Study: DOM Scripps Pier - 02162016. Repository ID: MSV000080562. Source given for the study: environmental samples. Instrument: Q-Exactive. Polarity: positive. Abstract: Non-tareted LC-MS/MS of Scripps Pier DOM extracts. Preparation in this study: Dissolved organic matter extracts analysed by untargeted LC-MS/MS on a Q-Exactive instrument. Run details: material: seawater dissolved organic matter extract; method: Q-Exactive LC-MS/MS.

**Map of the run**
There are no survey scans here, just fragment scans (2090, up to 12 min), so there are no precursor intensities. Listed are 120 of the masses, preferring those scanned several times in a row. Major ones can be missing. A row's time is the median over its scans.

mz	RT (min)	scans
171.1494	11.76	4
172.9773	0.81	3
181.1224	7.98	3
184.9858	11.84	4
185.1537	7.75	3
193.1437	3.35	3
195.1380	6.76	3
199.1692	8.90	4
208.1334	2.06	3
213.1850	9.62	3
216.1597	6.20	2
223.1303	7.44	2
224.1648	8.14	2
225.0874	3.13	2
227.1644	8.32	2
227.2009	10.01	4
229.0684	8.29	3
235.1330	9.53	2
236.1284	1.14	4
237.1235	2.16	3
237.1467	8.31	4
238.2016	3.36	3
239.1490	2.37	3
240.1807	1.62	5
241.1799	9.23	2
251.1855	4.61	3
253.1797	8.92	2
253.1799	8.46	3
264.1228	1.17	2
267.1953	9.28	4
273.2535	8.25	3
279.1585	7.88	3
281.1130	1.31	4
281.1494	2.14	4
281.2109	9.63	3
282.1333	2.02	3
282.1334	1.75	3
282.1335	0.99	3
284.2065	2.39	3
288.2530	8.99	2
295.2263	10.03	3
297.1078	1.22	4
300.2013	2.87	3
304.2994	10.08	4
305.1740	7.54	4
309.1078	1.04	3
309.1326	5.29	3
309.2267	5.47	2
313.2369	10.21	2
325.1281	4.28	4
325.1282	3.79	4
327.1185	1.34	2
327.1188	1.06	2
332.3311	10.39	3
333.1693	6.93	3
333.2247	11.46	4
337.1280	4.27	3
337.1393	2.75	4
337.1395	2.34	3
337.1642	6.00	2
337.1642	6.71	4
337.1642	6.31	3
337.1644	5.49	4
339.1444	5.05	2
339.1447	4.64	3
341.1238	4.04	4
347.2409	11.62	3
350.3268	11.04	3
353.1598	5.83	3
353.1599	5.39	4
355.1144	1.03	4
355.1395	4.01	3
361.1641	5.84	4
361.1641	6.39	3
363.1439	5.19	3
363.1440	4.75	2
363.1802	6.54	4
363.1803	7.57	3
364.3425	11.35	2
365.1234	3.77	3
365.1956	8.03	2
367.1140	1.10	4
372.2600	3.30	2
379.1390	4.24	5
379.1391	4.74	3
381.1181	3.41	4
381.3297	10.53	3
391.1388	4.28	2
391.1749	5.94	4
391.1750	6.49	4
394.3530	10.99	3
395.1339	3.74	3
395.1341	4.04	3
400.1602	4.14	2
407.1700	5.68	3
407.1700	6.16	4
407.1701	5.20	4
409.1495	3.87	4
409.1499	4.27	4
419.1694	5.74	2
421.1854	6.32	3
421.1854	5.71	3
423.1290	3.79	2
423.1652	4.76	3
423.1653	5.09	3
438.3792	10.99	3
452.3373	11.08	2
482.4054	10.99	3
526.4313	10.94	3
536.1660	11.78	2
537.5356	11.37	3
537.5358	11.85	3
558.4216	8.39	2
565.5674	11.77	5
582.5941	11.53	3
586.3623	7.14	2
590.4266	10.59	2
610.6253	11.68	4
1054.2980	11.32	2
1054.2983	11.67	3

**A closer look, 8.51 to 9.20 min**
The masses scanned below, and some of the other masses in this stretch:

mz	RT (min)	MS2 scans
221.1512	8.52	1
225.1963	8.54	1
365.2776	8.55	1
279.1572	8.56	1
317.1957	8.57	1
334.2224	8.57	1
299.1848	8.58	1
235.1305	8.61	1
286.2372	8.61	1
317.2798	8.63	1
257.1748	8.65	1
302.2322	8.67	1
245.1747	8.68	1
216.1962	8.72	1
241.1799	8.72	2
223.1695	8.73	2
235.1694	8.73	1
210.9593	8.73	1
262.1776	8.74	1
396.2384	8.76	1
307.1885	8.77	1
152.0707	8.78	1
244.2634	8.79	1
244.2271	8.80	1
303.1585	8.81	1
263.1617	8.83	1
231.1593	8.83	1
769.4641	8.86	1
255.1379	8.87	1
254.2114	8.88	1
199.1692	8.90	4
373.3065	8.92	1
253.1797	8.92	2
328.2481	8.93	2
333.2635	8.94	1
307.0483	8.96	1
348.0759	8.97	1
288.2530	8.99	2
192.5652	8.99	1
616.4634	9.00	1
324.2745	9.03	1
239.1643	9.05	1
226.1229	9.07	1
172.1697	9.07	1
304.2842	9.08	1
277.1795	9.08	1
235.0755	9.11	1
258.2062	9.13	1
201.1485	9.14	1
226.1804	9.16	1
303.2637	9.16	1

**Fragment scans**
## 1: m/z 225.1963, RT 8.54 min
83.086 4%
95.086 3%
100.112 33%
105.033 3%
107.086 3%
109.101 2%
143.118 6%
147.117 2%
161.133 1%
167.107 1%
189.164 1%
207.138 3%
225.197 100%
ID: Dicyclohexylurea, O=C(NC1CCCCC1)NC1CCCCC1; C13H24N2O, [M+H]+. No standard was run.
Candidates for C13H24N2O [M+H]+, with the chance of each: Dicyclohexylurea, O=C(NC1CCCCC1)NC1CCCCC1, p=0.91 | none of these, p=0.09
Peak assignments: 83.086 = C6H11+ (*C1CCCCC1) | 95.086 = C7H11+ | 100.112 = C6H14N+ (*NC1CCCCC1) | 105.033 = C7H5O+ | 107.086 = C8H11+ | 109.101 = C8H13+ | 143.118 = C7H15N2O+ (*NC(=O)NC1CCCCC1) | 147.117 = C11H15+ | 225.197 = C13H25N2O+ precursor

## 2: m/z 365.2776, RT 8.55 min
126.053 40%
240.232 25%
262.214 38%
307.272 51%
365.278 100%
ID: Lauramidopropyl betaine, CCCCCCCCCCCC(=O)NCCC[N+](C)(C)CC(=O)[O-] or a close isomer (C19H38N2O3, [M+Na]+). Likely class: Carboxylic acids and derivatives.
Peak assignments: 126.053 = C4H9NNaO2+ | 240.232 = C15H30NO+ | 262.214 = C15H29NNaO+ | 307.272 = C17H36N2NaO+ loss of C2H2O2 | 365.278 = C19H38N2NaO3+ precursor

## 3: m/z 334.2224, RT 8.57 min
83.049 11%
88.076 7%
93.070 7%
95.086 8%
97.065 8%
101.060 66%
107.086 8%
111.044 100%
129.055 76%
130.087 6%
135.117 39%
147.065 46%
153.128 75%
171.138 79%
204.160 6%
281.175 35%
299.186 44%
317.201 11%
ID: Ion C16H32NO6+, likely [M+NH4]+ of C16H28O6; structure open.
Candidates for C16H28O6 [M+NH4]+, with the chance of each: O=C(O)CCCCCCCCCOC(=O)CCCCC(=O)O (in silico), p=0.17 | none of these, p=0.83
Peak assignments: 83.049 = C5H7O+ | 93.070 = C7H9+ | 95.086 = C7H11+ | 97.065 = C6H9O+ | 101.060 = C5H9O2+ | 107.086 = C8H11+ | 111.044 = C6H7O2+ | 129.055 = C6H9O3+ | 135.117 = C10H15+ | 147.065 = C6H11O4+ | 153.128 = C10H17O+ | 171.138 = C10H19O2+ | 204.160 = C10H22NO3+ | 281.175 = C16H25O4+ loss of 2 H2O + NH3 | 299.186 = C16H27O5+ loss of H2O + NH3

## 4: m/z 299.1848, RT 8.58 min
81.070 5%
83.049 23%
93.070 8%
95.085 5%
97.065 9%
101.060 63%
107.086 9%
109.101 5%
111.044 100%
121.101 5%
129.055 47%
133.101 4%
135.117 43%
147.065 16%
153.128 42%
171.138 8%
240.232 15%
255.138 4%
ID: Elutes with scan 3, and together they fit one molecule, C16H28O6, as [M+NH4]+ there and [M+H-H2O]+ here. That would make the ion C16H27O5+.
Peak assignments: 81.070 = C6H9+ | 83.049 = C5H7O+ | 93.070 = C7H9+ | 95.085 = C7H11+ | 97.065 = C6H9O+ | 101.060 = C5H9O2+ | 107.086 = C8H11+ | 109.101 = C8H13+ | 111.044 = C6H7O2+ | 121.101 = C9H13+ | 129.055 = C6H9O3+ | 133.101 = C10H13+ | 135.117 = C10H15+ | 147.065 = C6H11O4+ | 153.128 = C10H17O+ | 171.138 = C10H19O2+

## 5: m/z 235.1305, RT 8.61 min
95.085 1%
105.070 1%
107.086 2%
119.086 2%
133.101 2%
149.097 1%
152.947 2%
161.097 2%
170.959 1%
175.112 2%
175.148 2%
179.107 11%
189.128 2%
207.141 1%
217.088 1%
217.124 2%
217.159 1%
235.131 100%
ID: Ion formula probably C12H20NaO3+. The call may need more than this one scan.
Peak assignments: 95.085 = C7H11+ | 105.070 = C8H9+ | 107.086 = C8H11+ | 119.086 = C9H11+ | 133.101 = C10H13+ | 149.097 = C10H13O+ | 161.097 = C11H13O+ | 175.112 = C12H15O+ | 179.107 = C11H15O2+ | 235.131 = C12H20NaO3+ precursor

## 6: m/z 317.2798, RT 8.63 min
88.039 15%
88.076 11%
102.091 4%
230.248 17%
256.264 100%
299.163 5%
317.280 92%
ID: Ion formula C17H37N2O3+; adduct and structure open.
Candidates for C17H36N2O3 [M+H]+, with the chance of each: CCCCCCCCCCCCN(CCO)CCOC(N)=O (in silico), p=0.11 | none of these, p=0.89
Peak assignments: 88.039 = C3H6NO2+ | 88.076 = C4H10NO+ | 102.091 = C5H12NO+ | 230.248 = C14H32NO+ loss of C3H5NO2 | 256.264 = C16H34NO+ loss of CH3NO2 | 317.280 = C17H37N2O3+ precursor

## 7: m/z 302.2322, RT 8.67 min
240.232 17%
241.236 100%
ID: Ion formula probably C16H32NO4+. This ion alone may not settle the call. Much of the strong signal is not assigned to this ion.

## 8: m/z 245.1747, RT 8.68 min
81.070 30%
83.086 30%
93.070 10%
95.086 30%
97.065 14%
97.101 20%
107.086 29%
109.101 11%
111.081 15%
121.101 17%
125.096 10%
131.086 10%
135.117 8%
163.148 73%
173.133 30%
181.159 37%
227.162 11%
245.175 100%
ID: Formula C13H24O4, ion [M+H]+. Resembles Brassylic acid (OC(=O)CCCCCCCCCCCC(=O)O) but not peak for peak; possibly an isomer. Branching and double-bond position are not determined by this spectrum.
Peak assignments: 81.070 = C6H9+ | 83.086 = C6H11+ | 93.070 = C7H9+ | 95.086 = C7H11+ | 97.065 = C6H9O+ | 97.101 = C7H13+ | 107.086 = C8H11+ | 109.101 = C8H13+ | 111.081 = C7H11O+ | 121.101 = C9H13+ | 125.096 = C8H13O+ | 131.086 = C10H11+ | 135.117 = C10H15+ | 163.148 = C12H19+ | 173.133 = C13H17+ | 181.159 = C12H21O+ loss of CH2O2 + H2O | 245.175 = C13H25O4+ precursor

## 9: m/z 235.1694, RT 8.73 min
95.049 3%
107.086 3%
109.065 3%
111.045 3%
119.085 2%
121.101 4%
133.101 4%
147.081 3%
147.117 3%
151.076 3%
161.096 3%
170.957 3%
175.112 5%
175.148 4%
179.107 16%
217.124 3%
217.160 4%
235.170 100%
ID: Ion C15H23O2+, likely [M+H]+ of C15H22O2; structure open.
Candidates for C15H22O2 [M+H]+, with the chance of each: Petasol, C=C(C)C1CC2(C)C(=CC1=O)CCC(O)C2C, p=0.06 | C=C(C)C1CCC(C)(O)C2CC(=O)C(C)=C2C1, p=0.04 | beta-Rotunol, C=C(C)C1CCC2(C)CC(=O)C=C(C)C2(O)C1, p=0.04 | none of these, p=0.86
Peak assignments: 95.049 = C6H7O+ | 107.086 = C8H11+ | 109.065 = C7H9O+ | 111.045 = C6H7O2+ | 119.085 = C9H11+ | 121.101 = C9H13+ | 133.101 = C10H13+ | 147.081 = C10H11O+ loss of C5H12O | 147.117 = C11H15+ loss of C4H8O2 | 151.076 = C9H11O2+ loss of C6H12 | 161.096 = C11H13O+ loss of C4H10O | 175.112 = C12H15O+ loss of C3H8O | 175.148 = C13H19+ loss of C2H4O2 | 179.107 = C11H15O2+ loss of C4H8 | 217.160 = C15H21O+ loss of H2O | 235.170 = C15H23O2+ precursor

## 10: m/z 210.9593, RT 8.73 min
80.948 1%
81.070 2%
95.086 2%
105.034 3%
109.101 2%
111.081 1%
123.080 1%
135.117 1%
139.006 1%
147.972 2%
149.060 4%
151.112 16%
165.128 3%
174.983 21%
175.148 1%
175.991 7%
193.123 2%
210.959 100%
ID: Ion C6H6Cl3N2+, likely [M+H]+ of C6H5Cl3N2; structure open.
Peak assignments: 147.972 = C5H4Cl2N+ loss of CH2ClN | 174.983 = C6H5Cl2N2+ loss of HCl | 175.991 = C6H6Cl2N2+• | 210.959 = C6H6Cl3N2+ precursor

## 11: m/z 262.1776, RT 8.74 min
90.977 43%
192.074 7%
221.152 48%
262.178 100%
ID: Ion formula probably C14H25NNaO2+. This ion alone may not settle the call.

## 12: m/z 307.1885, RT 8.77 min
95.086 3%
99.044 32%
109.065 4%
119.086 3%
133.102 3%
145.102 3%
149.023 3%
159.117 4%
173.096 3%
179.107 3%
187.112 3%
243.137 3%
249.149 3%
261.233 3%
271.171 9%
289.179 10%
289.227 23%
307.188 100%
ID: Ion C16H28NaO4+, likely [M+Na]+ of C16H28O4; structure open.
Peak assignments: 95.086 = C7H11+ | 99.044 = C5H7O2+ | 109.065 = C7H9O+ | 119.086 = C9H11+ | 133.102 = C10H13+ | 145.102 = C11H13+ | 159.117 = C12H15+ | 179.107 = C11H15O2+ | 187.112 = C13H15O+ | 289.179 = C16H26NaO3+ loss of H2O | 307.188 = C16H28NaO4+ precursor

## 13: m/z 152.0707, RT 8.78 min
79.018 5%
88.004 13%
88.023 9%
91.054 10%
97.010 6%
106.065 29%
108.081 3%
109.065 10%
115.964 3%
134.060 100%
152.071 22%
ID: Ion C8H10NO2+, likely [M+H]+ of C8H9NO2; structure open.
Peak assignments: 79.018 = C5H3O+ loss of C3H7NO | 91.054 = C7H7+ loss of CH3NO2 | 106.065 = C7H8N+ loss of CH2O2 | 109.065 = C7H9O+ loss of HNCO | 134.060 = C8H8NO+ loss of H2O | 152.071 = C8H10NO2+ precursor

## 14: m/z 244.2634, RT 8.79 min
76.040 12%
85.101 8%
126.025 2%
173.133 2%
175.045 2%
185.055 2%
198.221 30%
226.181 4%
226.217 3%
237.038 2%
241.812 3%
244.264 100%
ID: Ion formula probably C15H34NO+. This scan alone may not settle the call.
Candidates for C15H33NO [M+H]+, with the chance of each: 2-(tridecan-2-ylamino)ethanol, CCCCCCCCCCCC(C)NCCO, p=0.17 | 1-(tridecan-2-ylamino)ethanol, CCCCCCCCCCCC(C)NC(C)O, p=0.04 | none of these, p=0.79
Peak assignments: 85.101 = C6H13+ | 198.221 = C13H28N+ loss of C2H6O | 244.264 = C15H34NO+ precursor

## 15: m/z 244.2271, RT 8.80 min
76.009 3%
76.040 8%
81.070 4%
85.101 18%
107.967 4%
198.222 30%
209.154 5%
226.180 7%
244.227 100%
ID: [M+H]+ of C14H29NO2; a weak lead is 2-(dodecylamino)acetic acid, CCCCCCCCCCCCNCC(=O)O or something close to it.
Peak assignments: 76.040 = C2H6NO2+ | 81.070 = C6H9+ | 85.101 = C6H13+ | 198.222 = C13H28N+ loss of CH2O2 | 244.227 = C14H30NO2+ precursor

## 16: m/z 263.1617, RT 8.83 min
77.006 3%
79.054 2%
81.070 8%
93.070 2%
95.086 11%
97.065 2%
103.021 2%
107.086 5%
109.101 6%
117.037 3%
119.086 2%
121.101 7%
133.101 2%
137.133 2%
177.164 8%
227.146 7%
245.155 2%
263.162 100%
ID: Ion C14H24NaO3+, likely [M+Na]+ of C14H24O3; structure open. This ion alone may not settle the call.
Peak assignments: 79.054 = C6H7+ | 81.070 = C6H9+ | 93.070 = C7H9+ | 95.086 = C7H11+ | 97.065 = C6H9O+ | 107.086 = C8H11+ | 109.101 = C8H13+ | 119.086 = C9H11+ | 121.101 = C9H13+ | 133.101 = C10H13+ | 137.133 = C10H17+ | 177.164 = C13H21+ loss of CH3NaO3 | 263.162 = C14H24NaO3+ precursor

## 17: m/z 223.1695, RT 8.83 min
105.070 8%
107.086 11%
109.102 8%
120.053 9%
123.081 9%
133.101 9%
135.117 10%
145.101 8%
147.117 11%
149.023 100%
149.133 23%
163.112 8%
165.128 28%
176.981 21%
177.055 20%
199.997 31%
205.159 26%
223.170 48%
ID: Ion formula C14H23O2+; adduct and structure open.

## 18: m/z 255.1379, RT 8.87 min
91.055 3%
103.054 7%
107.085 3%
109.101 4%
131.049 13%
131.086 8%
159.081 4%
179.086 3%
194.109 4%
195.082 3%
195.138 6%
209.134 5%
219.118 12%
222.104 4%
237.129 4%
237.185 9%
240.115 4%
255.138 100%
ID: Ion C17H19O2+, likely [M+H]+ of C17H18O2; structure open.
Peak assignments: 91.055 = C7H7+ | 103.054 = C8H7+ | 107.085 = C8H11+ | 109.101 = C8H13+ | 131.049 = C9H7O+ | 131.086 = C10H11+ | 159.081 = C11H11O+ loss of C6H8O | 179.086 = C14H11+ loss of C3H8O2 | 194.109 = C15H14+• | 195.082 = C14H11O+ loss of C3H8O | 219.118 = C17H15+ loss of 2 H2O | 222.104 = C16H14O+• | 237.129 = C17H17O+ loss of H2O | 240.115 = C16H16O2+• | 255.138 = C17H19O2+ precursor

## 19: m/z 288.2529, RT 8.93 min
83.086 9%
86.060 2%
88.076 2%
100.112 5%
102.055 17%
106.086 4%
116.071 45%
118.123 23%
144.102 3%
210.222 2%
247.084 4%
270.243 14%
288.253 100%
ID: Ion C16H34NO3+, likely [M+H]+ of C16H33NO3; structure open.
Peak assignments: 83.086 = C6H11+ | 88.076 = C4H10NO+ | 100.112 = C6H14N+ | 102.055 = C4H8NO2+ | 106.086 = C4H12NO2+ | 116.071 = C5H10NO2+ | 118.123 = C6H16NO+ | 144.102 = C7H14NO2+ | 210.222 = C14H28N+ loss of C2H6O3 | 270.243 = C16H32NO2+ loss of H2O | 288.253 = C16H34NO3+ precursor

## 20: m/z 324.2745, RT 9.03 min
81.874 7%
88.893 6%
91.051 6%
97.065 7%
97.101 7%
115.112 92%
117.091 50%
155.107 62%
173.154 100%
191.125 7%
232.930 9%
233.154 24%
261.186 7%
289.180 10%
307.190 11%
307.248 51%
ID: Ion C16H38NO5+, likely [M+NH4]+ of C16H34O5; structure open. Likely class: Organooxygen compounds.
Candidates for C16H34O5 [M+NH4]+, with the chance of each: CCCCOCC(C)OCC(C)OCC(C)OCC(C)O, p=0.45 | 3-[3-[3-(3-butoxypropoxy)propoxy]propoxy]propan-1-ol, CCCCOCCCOCCCOCCCOCCCO, p=0.16 | 2-[2-[2-(2-butoxypropoxy)propoxy]propoxy]propan-1-ol, CCCCOC(C)COC(C)COC(C)COC(C)CO, p=0.04 | none of these, p=0.35
Peak assignments: 97.065 = C6H9O+ | 97.101 = C7H13+ | 115.112 = C7H15O+ | 117.091 = C6H13O2+ | 155.107 = C9H15O2+ | 173.154 = C10H21O2+ | 307.248 = C16H35O5+ loss of NH3

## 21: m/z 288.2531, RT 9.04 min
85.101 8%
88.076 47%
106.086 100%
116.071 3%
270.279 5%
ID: Ion formula probably C16H34NO3+. This scan alone may not settle the call.
Peak assignments: 85.101 = C6H13+ | 88.076 = C4H10NO+ | 106.086 = C4H12NO2+

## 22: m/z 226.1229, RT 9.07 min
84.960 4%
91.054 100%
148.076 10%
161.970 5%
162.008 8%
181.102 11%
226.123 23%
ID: Ion C15H16NO+, likely [M+H]+ of C15H15NO; structure open.
Candidates for C15H15NO [M+H]+, with the chance of each: N,N-dibenzylformamide, O=CN(Cc1ccccc1)Cc1ccccc1, p=0.35 | N-Benzyl-2-phenylacetamide, O=C(Cc1ccccc1)NCc1ccccc1, p=0.12 | none of these, p=0.53
Peak assignments: 91.054 = C7H7+ | 148.076 = C9H10NO+ loss of C6H6 | 181.102 = C14H13+ loss of CH3NO | 226.123 = C15H16NO+ precursor

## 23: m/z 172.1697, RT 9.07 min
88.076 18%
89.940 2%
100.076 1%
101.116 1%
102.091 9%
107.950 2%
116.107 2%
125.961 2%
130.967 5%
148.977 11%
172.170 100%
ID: Ion C10H22NO+, likely [M+H]+ of C10H21NO; structure open.
Candidates for C10H21NO [M+H]+, with the chance of each: Decanamide, CCCCCCCCCC(N)=O, p=0.12 | N,N-Dimethyloctanamide, CCCCCCCC(=O)N(C)C, p=0.07 | none of these, p=0.81
Peak assignments: 88.076 = C4H10NO+ loss of C6H12 | 102.091 = C5H12NO+ loss of C5H10 | 116.107 = C6H14NO+ loss of C4H8 | 172.170 = C10H22NO+ precursor

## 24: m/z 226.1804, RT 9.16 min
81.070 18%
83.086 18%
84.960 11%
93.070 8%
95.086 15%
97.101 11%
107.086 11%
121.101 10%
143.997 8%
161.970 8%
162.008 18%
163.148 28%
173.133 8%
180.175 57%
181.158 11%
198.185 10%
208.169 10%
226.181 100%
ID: Ion formula C13H24NO2+; adduct and structure open.
Peak assignments: 81.070 = C6H9+ | 83.086 = C6H11+ | 93.070 = C7H9+ | 95.086 = C7H11+ | 97.101 = C7H13+ | 107.086 = C8H11+ | 121.101 = C9H13+ | 163.148 = C12H19+ loss of CH5NO2 | 173.133 = C13H17+ loss of 2 H2O + NH3 | 180.175 = C12H22N+ loss of CH2O2 | 181.158 = C12H21O+ loss of CH3NO | 198.185 = C12H24NO+ loss of CO | 208.169 = C13H22NO+ loss of H2O | 226.181 = C13H24NO2+ precursor

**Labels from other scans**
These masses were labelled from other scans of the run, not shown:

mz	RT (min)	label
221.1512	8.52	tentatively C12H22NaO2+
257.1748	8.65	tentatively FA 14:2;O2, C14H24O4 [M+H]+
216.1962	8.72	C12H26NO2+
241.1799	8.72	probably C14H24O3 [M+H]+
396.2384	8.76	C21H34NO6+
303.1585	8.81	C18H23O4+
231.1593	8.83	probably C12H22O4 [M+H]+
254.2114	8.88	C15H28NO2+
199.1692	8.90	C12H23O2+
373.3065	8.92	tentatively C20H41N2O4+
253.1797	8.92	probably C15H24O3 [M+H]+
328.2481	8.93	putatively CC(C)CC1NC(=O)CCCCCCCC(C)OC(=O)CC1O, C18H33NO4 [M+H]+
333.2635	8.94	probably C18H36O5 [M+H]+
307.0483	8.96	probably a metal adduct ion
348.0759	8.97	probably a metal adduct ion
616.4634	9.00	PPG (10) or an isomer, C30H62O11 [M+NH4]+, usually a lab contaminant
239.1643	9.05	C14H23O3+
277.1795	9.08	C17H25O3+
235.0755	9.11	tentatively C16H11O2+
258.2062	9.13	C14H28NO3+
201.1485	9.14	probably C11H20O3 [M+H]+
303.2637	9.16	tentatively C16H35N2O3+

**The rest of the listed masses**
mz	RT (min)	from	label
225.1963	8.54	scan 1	Dicyclohexylurea, C13H24N2O [M+H]+, usually a lab contaminant
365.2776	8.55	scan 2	Lauramidopropyl betaine or an isomer, C19H38N2O3 [M+Na]+, usually a lab contaminant
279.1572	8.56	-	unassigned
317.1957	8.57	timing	probably [M+H]+ of the molecule that gives 334.2224 (C16H28O6)
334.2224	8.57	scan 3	probably C16H28O6 [M+NH4]+
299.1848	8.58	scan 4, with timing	probably [M+H-H2O]+ of the molecule that gives 334.2224 (C16H28O6)
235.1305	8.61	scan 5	tentatively C12H20NaO3+
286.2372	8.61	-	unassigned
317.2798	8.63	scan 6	C17H37N2O3+
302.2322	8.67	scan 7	tentatively C16H32NO4+ (the spectrum may be mixed)
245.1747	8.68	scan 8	tentatively Brassylic acid or an isomer, C13H24O4 [M+H]+, usually a lab contaminant
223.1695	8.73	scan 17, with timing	probably [M+H-H2O]+ of the molecule that gives 241.1799 (C14H24O3)
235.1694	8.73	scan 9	probably C15H22O2 [M+H]+
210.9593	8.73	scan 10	probably C6H5Cl3N2 [M+H]+
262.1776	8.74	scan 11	tentatively C14H25NNaO2+
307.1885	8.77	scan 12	probably C16H28O4 [M+Na]+
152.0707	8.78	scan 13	probably C8H9NO2 [M+H]+
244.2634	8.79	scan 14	tentatively C15H34NO+
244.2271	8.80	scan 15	tentatively 2-(dodecylamino)acetic acid or an isomer, C14H29NO2 [M+H]+, usually a lab contaminant
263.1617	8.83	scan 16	probably C14H24O3 [M+Na]+
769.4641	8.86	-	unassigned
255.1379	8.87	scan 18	probably C17H18O2 [M+H]+
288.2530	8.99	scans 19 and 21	probably C16H33NO3 [M+H]+
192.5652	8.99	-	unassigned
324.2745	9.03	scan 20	probably C16H34O5 [M+NH4]+
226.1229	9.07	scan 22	probably C15H15NO [M+H]+
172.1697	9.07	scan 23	probably C10H21NO [M+H]+
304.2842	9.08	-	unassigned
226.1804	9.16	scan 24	C13H24NO2+

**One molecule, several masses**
- At 8.57 min, 3 masses probably come from one molecule, C16H28O6: 334.2224 [M+NH4]+, 317.1957 [M+H]+ and 299.1848 [M+H-H2O]+.
- At 8.72 min, 2 masses probably come from one molecule, C14H24O3: 241.1799 [M+H]+ and 223.1695 [M+H-H2O]+.